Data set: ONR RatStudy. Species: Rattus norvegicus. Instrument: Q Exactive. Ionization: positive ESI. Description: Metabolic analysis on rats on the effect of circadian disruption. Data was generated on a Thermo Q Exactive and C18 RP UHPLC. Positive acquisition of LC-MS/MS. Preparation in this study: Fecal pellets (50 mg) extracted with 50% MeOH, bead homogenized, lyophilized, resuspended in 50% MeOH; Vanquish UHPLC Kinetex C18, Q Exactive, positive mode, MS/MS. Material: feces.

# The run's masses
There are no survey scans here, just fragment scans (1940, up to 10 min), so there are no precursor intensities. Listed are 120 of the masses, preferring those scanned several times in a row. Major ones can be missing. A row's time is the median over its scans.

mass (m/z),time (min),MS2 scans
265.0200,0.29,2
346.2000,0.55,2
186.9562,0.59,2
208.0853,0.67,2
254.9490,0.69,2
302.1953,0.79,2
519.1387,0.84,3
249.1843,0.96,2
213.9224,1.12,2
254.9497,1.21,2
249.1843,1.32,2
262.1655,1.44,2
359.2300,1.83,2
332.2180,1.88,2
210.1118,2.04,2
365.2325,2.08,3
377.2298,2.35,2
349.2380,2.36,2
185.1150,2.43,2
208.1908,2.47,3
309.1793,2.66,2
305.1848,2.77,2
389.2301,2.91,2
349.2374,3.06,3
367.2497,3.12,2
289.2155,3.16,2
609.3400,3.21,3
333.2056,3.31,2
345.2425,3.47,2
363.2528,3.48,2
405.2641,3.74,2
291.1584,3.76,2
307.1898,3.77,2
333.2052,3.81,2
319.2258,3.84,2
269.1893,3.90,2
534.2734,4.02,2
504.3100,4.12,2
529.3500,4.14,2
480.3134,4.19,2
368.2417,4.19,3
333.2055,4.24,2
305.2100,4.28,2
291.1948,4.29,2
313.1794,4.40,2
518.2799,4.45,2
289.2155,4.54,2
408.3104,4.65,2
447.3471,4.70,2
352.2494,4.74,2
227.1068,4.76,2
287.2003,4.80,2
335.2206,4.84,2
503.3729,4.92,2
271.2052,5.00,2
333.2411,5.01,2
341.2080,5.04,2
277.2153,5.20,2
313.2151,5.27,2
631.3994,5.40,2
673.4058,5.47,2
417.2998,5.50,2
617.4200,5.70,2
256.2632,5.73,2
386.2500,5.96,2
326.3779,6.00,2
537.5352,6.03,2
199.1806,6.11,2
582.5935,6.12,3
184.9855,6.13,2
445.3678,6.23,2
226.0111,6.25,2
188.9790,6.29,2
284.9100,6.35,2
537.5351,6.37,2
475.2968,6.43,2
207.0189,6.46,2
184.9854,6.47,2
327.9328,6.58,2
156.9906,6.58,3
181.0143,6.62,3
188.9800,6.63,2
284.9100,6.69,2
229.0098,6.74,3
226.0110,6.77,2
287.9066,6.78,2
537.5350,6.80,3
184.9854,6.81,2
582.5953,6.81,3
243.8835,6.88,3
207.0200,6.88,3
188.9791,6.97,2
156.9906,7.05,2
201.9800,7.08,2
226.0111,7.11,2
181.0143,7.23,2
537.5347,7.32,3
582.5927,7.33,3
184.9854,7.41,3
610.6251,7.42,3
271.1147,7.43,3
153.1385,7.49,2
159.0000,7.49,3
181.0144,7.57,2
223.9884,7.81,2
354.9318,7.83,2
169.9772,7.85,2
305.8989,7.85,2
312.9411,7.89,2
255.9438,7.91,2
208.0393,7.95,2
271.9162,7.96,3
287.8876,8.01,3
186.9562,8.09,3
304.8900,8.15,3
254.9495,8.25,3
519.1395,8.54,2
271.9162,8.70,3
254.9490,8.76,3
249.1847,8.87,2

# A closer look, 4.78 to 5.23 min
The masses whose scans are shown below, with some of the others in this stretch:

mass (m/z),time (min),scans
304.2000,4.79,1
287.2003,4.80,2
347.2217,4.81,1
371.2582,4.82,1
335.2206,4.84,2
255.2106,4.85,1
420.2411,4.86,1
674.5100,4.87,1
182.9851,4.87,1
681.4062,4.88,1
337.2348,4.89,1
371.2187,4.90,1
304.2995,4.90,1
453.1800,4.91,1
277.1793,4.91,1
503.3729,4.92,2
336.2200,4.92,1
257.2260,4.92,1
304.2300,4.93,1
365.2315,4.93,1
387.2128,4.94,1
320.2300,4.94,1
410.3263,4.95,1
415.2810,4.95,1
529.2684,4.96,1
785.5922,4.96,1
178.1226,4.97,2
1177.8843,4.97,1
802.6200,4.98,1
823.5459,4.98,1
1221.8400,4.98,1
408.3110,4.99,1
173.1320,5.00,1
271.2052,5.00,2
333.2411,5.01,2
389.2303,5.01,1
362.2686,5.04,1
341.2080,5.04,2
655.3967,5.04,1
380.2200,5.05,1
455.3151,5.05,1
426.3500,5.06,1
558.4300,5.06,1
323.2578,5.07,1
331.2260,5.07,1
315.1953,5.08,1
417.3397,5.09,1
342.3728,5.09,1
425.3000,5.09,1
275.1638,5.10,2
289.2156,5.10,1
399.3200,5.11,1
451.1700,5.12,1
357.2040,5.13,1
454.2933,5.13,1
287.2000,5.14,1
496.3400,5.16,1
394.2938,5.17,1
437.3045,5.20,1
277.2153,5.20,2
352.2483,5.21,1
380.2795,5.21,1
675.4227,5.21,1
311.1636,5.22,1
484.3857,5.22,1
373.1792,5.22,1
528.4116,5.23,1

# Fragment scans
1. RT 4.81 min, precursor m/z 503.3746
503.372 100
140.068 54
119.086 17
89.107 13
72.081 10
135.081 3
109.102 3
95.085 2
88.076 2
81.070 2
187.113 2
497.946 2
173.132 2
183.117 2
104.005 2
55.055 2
Tentative composition C31H51O5+. This scan alone may not settle the call.

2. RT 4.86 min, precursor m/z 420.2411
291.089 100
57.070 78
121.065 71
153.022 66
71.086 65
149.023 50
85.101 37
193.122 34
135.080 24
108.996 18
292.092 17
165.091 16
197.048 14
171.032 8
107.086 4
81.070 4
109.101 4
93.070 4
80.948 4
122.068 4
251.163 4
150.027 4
Tentative composition C20H38NO6S+.
Ranked candidates for C20H34O6S [M+NH4]+:
entsufon, CC(C)(C)CC(C)(C)c1ccc(OCCOCCOCCS(=O)(=O)O)cc1 (0.46)
2-[2-[2-(2-octylphenoxy)ethoxy]ethoxy]ethanesulfonic acid, CCCCCCCCc1ccccc1OCCOCCOCCS(=O)(=O)O (0.06)
not listed (0.48)
Fragment ions:
291.089 C12H19O6S+
197.048 C6H13O5S+
193.122 C12H17O2+
171.032 C4H11O5S+
165.091 C10H13O2+
153.022 C4H9O4S+
149.023 C8H5O3+
135.080 C9H11O+
121.065 C8H9O+
109.101 C8H13+
108.996 C2H5O3S+
107.086 C8H11+
93.070 C7H9+
85.101 C6H13+
81.070 C6H9+
71.086 C5H11+
57.070 C4H9+

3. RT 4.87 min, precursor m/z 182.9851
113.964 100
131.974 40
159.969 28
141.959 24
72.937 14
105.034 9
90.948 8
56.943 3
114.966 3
Reads as inorganic or metal-containing ion.

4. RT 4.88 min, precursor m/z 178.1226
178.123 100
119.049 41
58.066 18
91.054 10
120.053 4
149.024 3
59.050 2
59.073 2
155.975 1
The ion is C11H16NO+. Likely class: Benzene and substituted derivatives.
Ranked candidates for C11H16NO [M]+:
(3-formylphenyl)methyl-trimethylazanium, C[N+](C)(C)Cc1cccc(C=O)c1 (0.31)
(2-formylphenyl)methyl-trimethylazanium, C[N+](C)(C)Cc1ccccc1C=O (0.27)
trimethyl(phenacyl)azanium, C[N+](C)(C)CC(=O)c1ccccc1 (0.16)
(4-formylphenyl)methyl-trimethylazanium, C[N+](C)(C)Cc1ccc(C=O)cc1 (0.04)
not listed (0.22)
Fragment ions:
178.123 C11H16NO+ (precursor)
119.049 C8H7O+
91.054 C7H7+
59.050 C3H7O+
58.066 C3H8N+

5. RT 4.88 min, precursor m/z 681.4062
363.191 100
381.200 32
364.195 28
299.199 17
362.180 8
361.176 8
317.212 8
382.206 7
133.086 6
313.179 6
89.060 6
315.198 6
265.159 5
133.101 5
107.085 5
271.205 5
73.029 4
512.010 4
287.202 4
Small ions: 133.101 C10H13+, 89.060 C4H9O2+.

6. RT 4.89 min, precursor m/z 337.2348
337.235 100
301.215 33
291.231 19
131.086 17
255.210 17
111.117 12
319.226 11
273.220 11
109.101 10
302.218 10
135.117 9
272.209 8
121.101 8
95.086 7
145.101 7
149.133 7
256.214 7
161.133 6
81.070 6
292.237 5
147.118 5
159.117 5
Ion C20H33O4+, likely [M+H]+ of C20H32O4; structure open. Likely class: Prenol lipids.
Fragment ions:
337.235 C20H33O4+ (precursor)
319.226 C20H31O3+
301.215 C20H29O2+
291.231 C19H31O2+
273.220 C19H29O+
255.210 C19H27+
161.133 C12H17+
159.117 C12H15+
149.133 C11H17+
147.118 C11H15+
145.101 C11H13+
135.117 C10H15+
131.086 C10H11+
121.101 C9H13+
111.117 C8H15+
109.101 C8H13+
95.086 C7H11+
81.070 C6H9+

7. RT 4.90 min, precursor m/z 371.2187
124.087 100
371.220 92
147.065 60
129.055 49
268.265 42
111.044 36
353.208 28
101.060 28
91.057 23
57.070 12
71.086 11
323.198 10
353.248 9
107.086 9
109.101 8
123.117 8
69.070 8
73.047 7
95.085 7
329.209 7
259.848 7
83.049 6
Ion C21H32NaO4+, likely [M+Na]+ of C21H32O4; structure open. This scan alone may not settle the call.
Fragment ions:
371.220 C21H32NaO4+ (precursor)
353.208 C21H30NaO3+
329.209 C19H30NaO3+
323.198 C20H28NaO2+
147.065 C6H11O4+
129.055 C6H9O3+
123.117 C9H15+
111.044 C6H7O2+
109.101 C8H13+
107.086 C8H11+
101.060 C5H9O2+
95.085 C7H11+
83.049 C5H7O+
71.086 C5H11+
69.070 C5H9+
57.070 C4H9+

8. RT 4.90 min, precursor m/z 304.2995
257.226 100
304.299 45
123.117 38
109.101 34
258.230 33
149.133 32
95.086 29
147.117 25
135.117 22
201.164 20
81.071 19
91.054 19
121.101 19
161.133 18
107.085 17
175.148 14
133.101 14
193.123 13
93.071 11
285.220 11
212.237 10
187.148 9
Tentative composition C21H38N+.
Fragment ions:
304.299 C21H38N+ (precursor)
212.237 C14H30N+
175.148 C13H19+
161.133 C12H17+
149.133 C11H17+
147.117 C11H15+
135.117 C10H15+
133.101 C10H13+
123.117 C9H15+
121.101 C9H13+
109.101 C8H13+
107.085 C8H11+
95.086 C7H11+
93.071 C7H9+
91.054 C7H7+
81.071 C6H9+

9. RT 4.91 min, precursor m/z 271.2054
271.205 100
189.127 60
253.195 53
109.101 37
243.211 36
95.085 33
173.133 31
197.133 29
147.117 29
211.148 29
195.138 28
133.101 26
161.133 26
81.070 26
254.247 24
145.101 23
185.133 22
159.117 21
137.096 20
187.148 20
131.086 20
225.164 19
The ion is C19H27O+.
Fragment ions:
271.205 C19H27O+ (precursor)
253.195 C19H25+
243.211 C18H27+
225.164 C17H21+
211.148 C16H19+
197.133 C15H17+
189.127 C13H17O+
187.148 C14H19+
185.133 C14H17+
173.133 C13H17+
161.133 C12H17+
159.117 C12H15+
147.117 C11H15+
145.101 C11H13+
137.096 C9H13O+
133.101 C10H13+
131.086 C10H11+
109.101 C8H13+
95.085 C7H11+
81.070 C6H9+

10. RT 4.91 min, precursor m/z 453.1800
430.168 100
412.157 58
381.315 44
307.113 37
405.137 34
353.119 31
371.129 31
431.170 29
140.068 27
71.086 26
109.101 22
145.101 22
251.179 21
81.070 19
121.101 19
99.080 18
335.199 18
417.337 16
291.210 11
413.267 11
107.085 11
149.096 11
Small ions: 145.101 C11H13+, 121.101 C9H13+, 109.101 C8H13+, 107.085 C8H11+, 81.070 C6H9+, 71.086 C5H11+.

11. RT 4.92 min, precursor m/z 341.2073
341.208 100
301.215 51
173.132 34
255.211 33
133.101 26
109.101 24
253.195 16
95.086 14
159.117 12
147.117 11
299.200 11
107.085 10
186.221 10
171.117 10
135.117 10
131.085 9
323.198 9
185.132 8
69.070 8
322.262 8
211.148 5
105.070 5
Tentative composition C20H30NaO3+. Another ion of the same compound would help confirm this.
Fragment ions:
341.208 C20H30NaO3+ (precursor)
323.198 C20H28NaO2+
255.211 C19H27+
253.195 C19H25+
211.148 C16H19+
185.132 C14H17+
173.132 C13H17+
171.117 C13H15+
159.117 C12H15+
147.117 C11H15+
135.117 C10H15+
133.101 C10H13+
131.085 C10H11+
109.101 C8H13+
107.085 C8H11+
105.070 C8H9+
95.086 C7H11+
69.070 C5H9+

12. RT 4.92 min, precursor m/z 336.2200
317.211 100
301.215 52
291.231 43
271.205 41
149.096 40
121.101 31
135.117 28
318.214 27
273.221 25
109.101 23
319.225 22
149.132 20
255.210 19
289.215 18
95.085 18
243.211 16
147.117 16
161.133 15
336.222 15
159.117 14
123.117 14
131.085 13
Small ions: 161.133 C12H17+, 159.117 C12H15+, 149.132 C11H17+, 147.117 C11H15+, 135.117 C10H15+, 131.085 C10H11+, 123.117 C9H15+, 121.101 C9H13+, 109.101 C8H13+, 95.085 C7H11+.

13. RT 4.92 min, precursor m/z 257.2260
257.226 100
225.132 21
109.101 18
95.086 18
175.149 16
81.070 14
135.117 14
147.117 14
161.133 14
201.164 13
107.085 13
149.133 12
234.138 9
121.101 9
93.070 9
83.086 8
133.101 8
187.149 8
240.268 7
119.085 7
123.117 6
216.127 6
The ion is C19H29+.
Ranked candidates:
Androstane-3,17-diol, CC12CCC3C(CCC4CC(O)CCC43C)C1CCC2O as [M+H-2H2O]+ (0.08)
CC12CCCC1C1CC=C3CC(O)CCC3(C)C1CC2 as [M+H-H2O]+ (0.08)
CC12CCCC=C1CCC1C2CCC2(C)C(O)CCC12 as [M+H-H2O]+ (0.08)
not listed (0.76)
Fragment ions:
257.226 C19H29+ (precursor)
201.164 C15H21+
187.149 C14H19+
175.149 C13H19+
161.133 C12H17+
149.133 C11H17+
147.117 C11H15+
135.117 C10H15+
133.101 C10H13+
123.117 C9H15+
121.101 C9H13+
119.085 C9H11+
109.101 C8H13+
107.085 C8H11+
95.086 C7H11+
93.070 C7H9+
83.086 C6H11+
81.070 C6H9+

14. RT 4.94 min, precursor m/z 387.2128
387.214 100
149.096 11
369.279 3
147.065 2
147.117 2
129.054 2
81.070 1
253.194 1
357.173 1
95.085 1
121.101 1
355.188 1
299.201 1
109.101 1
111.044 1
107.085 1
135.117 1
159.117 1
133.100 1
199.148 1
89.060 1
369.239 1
Small ions: 159.117 C12H15+, 147.117 C11H15+, 135.117 C10H15+, 121.101 C9H13+, 109.101 C8H13+, 107.085 C8H11+, 95.085 C7H11+, 89.060 C4H9O2+, 81.070 C6H9+. Ranked ion formulas (unconfirmed): C18H31N2O7+, score 0.14.

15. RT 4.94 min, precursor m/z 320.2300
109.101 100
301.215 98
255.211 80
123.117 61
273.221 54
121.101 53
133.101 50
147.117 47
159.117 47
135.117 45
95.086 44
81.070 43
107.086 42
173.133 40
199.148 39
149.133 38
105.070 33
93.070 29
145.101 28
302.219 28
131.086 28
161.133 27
Tentative composition C20H31O3+. What was isolated is the M+1 isotope of that ion.

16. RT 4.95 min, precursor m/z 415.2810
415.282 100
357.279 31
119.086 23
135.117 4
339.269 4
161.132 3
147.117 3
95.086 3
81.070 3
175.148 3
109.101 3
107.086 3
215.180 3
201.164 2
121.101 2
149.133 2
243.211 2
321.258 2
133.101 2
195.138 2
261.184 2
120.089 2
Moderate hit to ChenoDeoxyCholic acid, CC(CCC(=O)O)C1CCC2C3C(O)CC4CC(O)CCC4(C)C3CCC12C; C24H40O4 as [M+Na]+. The formula is firmer than the structure. Ambiguous: Deoxycholic acid (CC(CCC(=O)O)C1CCC2C3CCC4CC(O)CCC4(C)C3CC(O)C12C) fits too.
Fragment ions:
415.282 C24H40NaO4+ (precursor)
339.269 C24H35O+
321.258 C24H33+
243.211 C18H27+
215.180 C16H23+
201.164 C15H21+
195.138 C12H19O2+
175.148 C13H19+
161.132 C12H17+
149.133 C11H17+
147.117 C11H15+
135.117 C10H15+
133.101 C10H13+
121.101 C9H13+
119.086 C9H11+
109.101 C8H13+
107.086 C8H11+
95.086 C7H11+

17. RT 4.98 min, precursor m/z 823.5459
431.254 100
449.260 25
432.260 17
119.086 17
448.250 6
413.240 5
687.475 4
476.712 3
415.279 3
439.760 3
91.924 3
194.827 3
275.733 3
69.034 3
Comes out with scan 16, and together they fit one molecule, C24H40O4, as [M+Na]+ there and [2M+K]+ here. So this ion is probably C48H80KO8+.
Fragment ions:
449.260 C31H38K+
431.254 C24H40KO4+
119.086 C9H11+

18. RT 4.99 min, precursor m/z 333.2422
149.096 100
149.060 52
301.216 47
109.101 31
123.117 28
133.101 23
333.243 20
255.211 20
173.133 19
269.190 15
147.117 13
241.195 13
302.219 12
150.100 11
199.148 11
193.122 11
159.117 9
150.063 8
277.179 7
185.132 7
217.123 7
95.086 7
Ion C21H33O3+, likely [M+H]+ of C21H32O3; structure open.
Ranked candidates for C21H32O3 [M+H]+:
COC1CC2C(=CCC3C(C)(C(=O)O)CCCC23C)C=C1C(C)C (0.06)
C=CC1(C)C=C2C(O)CC3C(C)(C(=O)OC)CCCC3(C)C2CC1 (0.04)
not listed (0.90)
Fragment ions:
333.243 C21H33O3+ (precursor)
301.216 C20H29O2+
277.179 C17H25O3+
269.190 C19H25O+
255.211 C19H27+
241.195 C18H25+
217.123 C14H17O2+
199.148 C15H19+
193.122 C12H17O2+
185.132 C14H17+
173.133 C13H17+
159.117 C12H15+
149.096 C10H13O+
149.060 C9H9O2+
147.117 C11H15+
133.101 C10H13+
123.117 C9H15+
109.101 C8H13+
95.086 C7H11+

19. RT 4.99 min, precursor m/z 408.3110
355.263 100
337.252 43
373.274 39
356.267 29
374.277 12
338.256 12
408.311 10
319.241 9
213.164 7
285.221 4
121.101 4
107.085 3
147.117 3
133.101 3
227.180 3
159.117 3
Tentatively 7alpha-hydroxy-3-oxo-5beta-cholan-24-oate, CC(CCC(=O)O)C1CCC2C3C(O)CC4CC(=O)CCC4(C)C3CCC12C or a related isomer (C24H38O4, [M+NH4]+). Likely class: Steroids and steroid derivatives.
Fragment ions:
408.311 C24H42NO4+ (precursor)
373.274 C24H37O3+
355.263 C24H35O2+
337.252 C24H33O+
319.241 C24H31+
213.164 C16H21+

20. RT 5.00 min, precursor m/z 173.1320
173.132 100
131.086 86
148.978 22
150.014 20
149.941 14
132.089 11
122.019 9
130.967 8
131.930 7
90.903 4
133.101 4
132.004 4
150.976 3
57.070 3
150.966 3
Tentative composition C13H17+. This scan alone may not settle the call.
Fragment ions:
173.132 C13H17+ (precursor)
133.101 C10H13+
131.086 C10H11+

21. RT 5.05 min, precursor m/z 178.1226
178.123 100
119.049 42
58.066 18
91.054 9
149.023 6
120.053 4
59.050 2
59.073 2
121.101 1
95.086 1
The ion is C11H16NO+.
Ranked candidates for C11H16NO [M]+:
(3-formylphenyl)methyl-trimethylazanium, C[N+](C)(C)Cc1cccc(C=O)c1 (0.31)
(2-formylphenyl)methyl-trimethylazanium, C[N+](C)(C)Cc1ccccc1C=O (0.27)
trimethyl(phenacyl)azanium, C[N+](C)(C)CC(=O)c1ccccc1 (0.16)
(4-formylphenyl)methyl-trimethylazanium, C[N+](C)(C)Cc1ccc(C=O)cc1 (0.04)
not listed (0.22)
Fragment ions:
178.123 C11H16NO+ (precursor)
119.049 C8H7O+
91.054 C7H7+
59.050 C3H7O+
58.066 C3H8N+

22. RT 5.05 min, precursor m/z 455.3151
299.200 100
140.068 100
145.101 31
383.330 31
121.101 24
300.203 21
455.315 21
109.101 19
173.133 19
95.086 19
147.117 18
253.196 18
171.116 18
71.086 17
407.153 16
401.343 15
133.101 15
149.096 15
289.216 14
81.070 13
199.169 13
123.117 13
Tentative composition C29H43O4+.
Fragment ions:
455.315 C29H43O4+ (precursor)
383.330 C27H43O+
299.200 C20H27O2+
289.216 C19H29O2+
253.196 C19H25+
199.169 C12H23O2+
173.133 C13H17+
171.116 C13H15+
149.096 C10H13O+
147.117 C11H15+
145.101 C11H13+
133.101 C10H13+
123.117 C9H15+
121.101 C9H13+
109.101 C8H13+
95.086 C7H11+
81.070 C6H9+
71.086 C5H11+

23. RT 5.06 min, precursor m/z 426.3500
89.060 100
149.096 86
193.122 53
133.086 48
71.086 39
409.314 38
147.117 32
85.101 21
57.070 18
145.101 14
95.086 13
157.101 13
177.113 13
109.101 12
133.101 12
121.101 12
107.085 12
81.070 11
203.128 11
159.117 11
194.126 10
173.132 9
Small ions: 173.132 C13H17+, 159.117 C12H15+, 157.101 C12H13+, 147.117 C11H15+, 145.101 C11H13+, 133.101 C10H13+, 121.101 C9H13+, 109.101 C8H13+, 107.085 C8H11+, 95.086 C7H11+, 89.060 C4H9O2+, 85.101 C6H13+, 81.070 C6H9+, 71.086 C5H11+, 57.070 C4H9+. Commonly read as 89.060 (polyethylene glycol unit), though other structures fit.

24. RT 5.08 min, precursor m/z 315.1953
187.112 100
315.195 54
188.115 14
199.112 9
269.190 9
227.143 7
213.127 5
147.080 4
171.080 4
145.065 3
Level 2: 1,4a-dimethyl-9-oxo-7-propan-2-yl-3,4,10,10a-tetrahydro-2H-phenanthrene-1-carboxylic acid | C20H26O3 | [M+H]+ | CC(C)c1ccc2c(c1)C(=O)CC1C(C)(C(=O)O)CCCC21C. Compound class: Lipids and lipid-like molecules / Prenol lipids.
Fragment ions:
315.195 C20H27O3+ (precursor)
269.190 C19H25O+
227.143 C16H19O+
213.127 C15H17O+
199.112 C14H15O+
187.112 C13H15O+
171.080 C12H11O+
147.080 C10H11O+
145.065 C10H9O+

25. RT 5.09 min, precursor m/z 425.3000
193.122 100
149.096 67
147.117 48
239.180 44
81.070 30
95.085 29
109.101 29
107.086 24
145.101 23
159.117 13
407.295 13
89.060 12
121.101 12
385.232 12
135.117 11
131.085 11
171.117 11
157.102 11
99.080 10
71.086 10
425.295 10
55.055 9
Small ions: 171.117 C13H15+, 159.117 C12H15+, 157.102 C12H13+, 147.117 C11H15+, 145.101 C11H13+, 135.117 C10H15+, 131.085 C10H11+, 121.101 C9H13+, 109.101 C8H13+, 107.086 C8H11+, 95.085 C7H11+, 89.060 C4H9O2+, 81.070 C6H9+, 71.086 C5H11+, 55.055 C4H7+. Ranked ion formulas (unconfirmed): C23H41N2O5+, score 0.31.

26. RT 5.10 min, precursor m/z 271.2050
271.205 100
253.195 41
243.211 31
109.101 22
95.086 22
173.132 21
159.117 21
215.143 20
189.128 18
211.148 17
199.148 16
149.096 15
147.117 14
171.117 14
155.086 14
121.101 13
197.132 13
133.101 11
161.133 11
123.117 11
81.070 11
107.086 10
The ion is C19H27O+.
Fragment ions:
271.205 C19H27O+ (precursor)
253.195 C19H25+
243.211 C18H27+
215.143 C15H19O+
211.148 C16H19+
199.148 C15H19+
197.132 C15H17+
189.128 C13H17O+
173.132 C13H17+
171.117 C13H15+
161.133 C12H17+
159.117 C12H15+
155.086 C12H11+
149.096 C10H13O+
147.117 C11H15+
133.101 C10H13+
123.117 C9H15+
121.101 C9H13+
109.101 C8H13+
107.086 C8H11+
95.086 C7H11+
81.070 C6H9+

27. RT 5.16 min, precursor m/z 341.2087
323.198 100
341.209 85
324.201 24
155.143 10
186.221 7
Ion C20H30NaO3+, likely [M+Na]+ of C20H30O3; structure open.
Ranked candidates for C20H30O3 [M+Na]+:
12-Hydroxyabietic acid, CC(C)C1=CC2=CCC3C(C)(C(=O)O)CCCC3(C)C2CC1O (0.06)
(Ent-7alpha)-7-Hydroxy-8(14),15-pimaradien-19-oic acid, C=CC1(C)C=C2C(O)CC3C(C)(C(=O)O)CCCC3(C)C2CC1 (0.06)
not listed (0.88)
Fragment ions:
341.209 C20H30NaO3+ (precursor)
323.198 C20H28NaO2+
155.143 C10H19O+

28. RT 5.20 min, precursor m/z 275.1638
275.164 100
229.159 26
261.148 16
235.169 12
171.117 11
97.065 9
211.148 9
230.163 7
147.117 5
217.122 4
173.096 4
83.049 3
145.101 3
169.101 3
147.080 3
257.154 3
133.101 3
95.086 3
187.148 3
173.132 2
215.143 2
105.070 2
Tentatively CC12CCCC3(OC1=O)C2CC=C1CC(=O)CCC13C or a related isomer (C17H22O3, [M+H]+).
Ranked candidates for C17H22O3 [M+H]+:
CC12CCCC3(OC1=O)C2CC=C1CC(=O)CCC13C (0.11)
CC1(C(=O)O)CCCC2(C)C3=CC(=O)CCC3=CCC12 (0.07)
CC12CCC(=O)C=C1CCC1C2=CCCC1(C)C(=O)O (0.06)
CC1C(=O)CCC2(C)C1=CCC1(C(=O)O)CCCC=C21 (0.05)
not listed (0.71)
Fragment ions:
275.164 C17H23O3+ (precursor)
261.148 C16H21O3+
257.154 C17H21O2+
229.159 C16H21O+
217.122 C14H17O2+
215.143 C15H19O+
211.148 C16H19+
187.148 C14H19+
173.132 C13H17+
173.096 C12H13O+
171.117 C13H15+
169.101 C13H13+
147.117 C11H15+
147.080 C10H11O+
145.101 C11H13+
133.101 C10H13+
105.070 C8H9+
97.065 C6H9O+
95.086 C7H11+
83.049 C5H7O+

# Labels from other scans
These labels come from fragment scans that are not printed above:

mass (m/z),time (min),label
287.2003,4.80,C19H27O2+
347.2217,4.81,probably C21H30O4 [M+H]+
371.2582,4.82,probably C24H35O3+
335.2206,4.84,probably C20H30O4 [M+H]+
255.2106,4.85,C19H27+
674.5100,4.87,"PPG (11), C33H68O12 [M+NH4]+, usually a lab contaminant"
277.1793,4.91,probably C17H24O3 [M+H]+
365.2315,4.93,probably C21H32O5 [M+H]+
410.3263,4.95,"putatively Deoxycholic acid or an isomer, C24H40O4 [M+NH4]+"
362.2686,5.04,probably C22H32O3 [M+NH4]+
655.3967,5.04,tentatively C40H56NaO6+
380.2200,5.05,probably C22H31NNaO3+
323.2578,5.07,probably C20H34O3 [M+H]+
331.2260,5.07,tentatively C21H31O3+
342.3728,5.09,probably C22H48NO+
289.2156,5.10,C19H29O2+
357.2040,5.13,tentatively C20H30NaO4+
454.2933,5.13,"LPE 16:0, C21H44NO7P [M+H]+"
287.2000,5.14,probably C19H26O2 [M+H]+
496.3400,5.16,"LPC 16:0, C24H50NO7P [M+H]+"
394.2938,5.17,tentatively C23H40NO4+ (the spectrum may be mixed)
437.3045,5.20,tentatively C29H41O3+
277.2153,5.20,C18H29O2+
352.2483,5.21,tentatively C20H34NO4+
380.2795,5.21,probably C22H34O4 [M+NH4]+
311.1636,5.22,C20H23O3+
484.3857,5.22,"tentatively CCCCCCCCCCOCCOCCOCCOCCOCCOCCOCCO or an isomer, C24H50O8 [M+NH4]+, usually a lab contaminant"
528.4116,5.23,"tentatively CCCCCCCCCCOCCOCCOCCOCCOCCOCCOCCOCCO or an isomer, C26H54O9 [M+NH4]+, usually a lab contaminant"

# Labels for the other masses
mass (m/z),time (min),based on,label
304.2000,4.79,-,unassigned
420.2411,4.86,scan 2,tentatively C20H38NO6S+
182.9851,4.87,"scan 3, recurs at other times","probably an inorganic or metal-containing ion (perhaps background, or a peak's tail)"
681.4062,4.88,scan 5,unassigned
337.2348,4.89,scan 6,probably C20H32O4 [M+H]+
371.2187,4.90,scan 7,probably C21H32O4 [M+Na]+
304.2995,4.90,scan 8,tentatively C21H38N+
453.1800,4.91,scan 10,unassigned
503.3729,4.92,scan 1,tentatively C31H51O5+
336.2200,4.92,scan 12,unassigned
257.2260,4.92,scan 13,C19H29+
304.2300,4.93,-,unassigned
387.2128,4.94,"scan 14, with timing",probably [M+Na]+ of the molecule that gives 365.2315 (C21H32O5)
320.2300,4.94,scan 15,perhaps an isotope peak of C20H31O3+
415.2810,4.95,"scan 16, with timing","tentatively ChenoDeoxyCholic acid or an isomer, C24H40O4 [M+Na]+, though it may just be [M+Na]+ of the molecule that gives 410.3263 (putatively Deoxycholic acid or an isomer)"
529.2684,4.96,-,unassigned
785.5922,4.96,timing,probably [2M+H]+ of the molecule that gives 410.3263 (putatively Deoxycholic acid or an isomer)
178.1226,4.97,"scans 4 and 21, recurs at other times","C11H16NO+ (perhaps background, or a peak's tail)"
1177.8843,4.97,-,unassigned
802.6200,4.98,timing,probably [2M+NH4]+ of the molecule that gives 410.3263 (putatively Deoxycholic acid or an isomer)
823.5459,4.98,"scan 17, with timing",probably [2M+K]+ of the molecule that gives 410.3263 (putatively Deoxycholic acid or an isomer)
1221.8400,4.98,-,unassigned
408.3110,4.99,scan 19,"tentatively 7alpha-hydroxy-3-oxo-5beta-cholan-24-oate or an isomer, C24H38O4 [M+NH4]+"
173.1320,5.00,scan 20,tentatively C13H17+
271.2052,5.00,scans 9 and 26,C19H27O+
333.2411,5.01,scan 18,probably C21H32O3 [M+H]+
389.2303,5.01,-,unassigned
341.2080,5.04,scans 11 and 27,probably C20H30O3 [M+Na]+
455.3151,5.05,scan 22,tentatively C29H43O4+
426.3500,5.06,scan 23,unassigned
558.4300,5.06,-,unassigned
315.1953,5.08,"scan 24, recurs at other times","putatively 1,4a-dimethyl-9-oxo-7-propan-2-yl-3,4,10,10a-tetrahydro-2H-phenanthrene-1-carboxylic acid, C20H26O3 [M+H]+ (perhaps background, or a peak's tail)"
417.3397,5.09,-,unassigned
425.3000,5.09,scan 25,unassigned
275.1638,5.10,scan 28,"tentatively CC12CCCC3(OC1=O)C2CC=C1CC(=O)CCC13C or an isomer, C17H22O3 [M+H]+"
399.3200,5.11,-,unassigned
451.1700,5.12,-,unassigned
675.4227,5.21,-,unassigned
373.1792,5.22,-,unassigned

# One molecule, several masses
- At 4.93 min, 2 masses probably come from one molecule, C21H32O5: 365.2315 [M+H]+ and 387.2128 [M+Na]+.
- At 4.95 min, 4 masses probably come from one molecule, putatively Deoxycholic acid or an isomer (C24H40O4): 410.3263 [M+NH4]+, 785.5922 [2M+H]+, 802.6200 [2M+NH4]+ and 823.5459 [2M+K]+.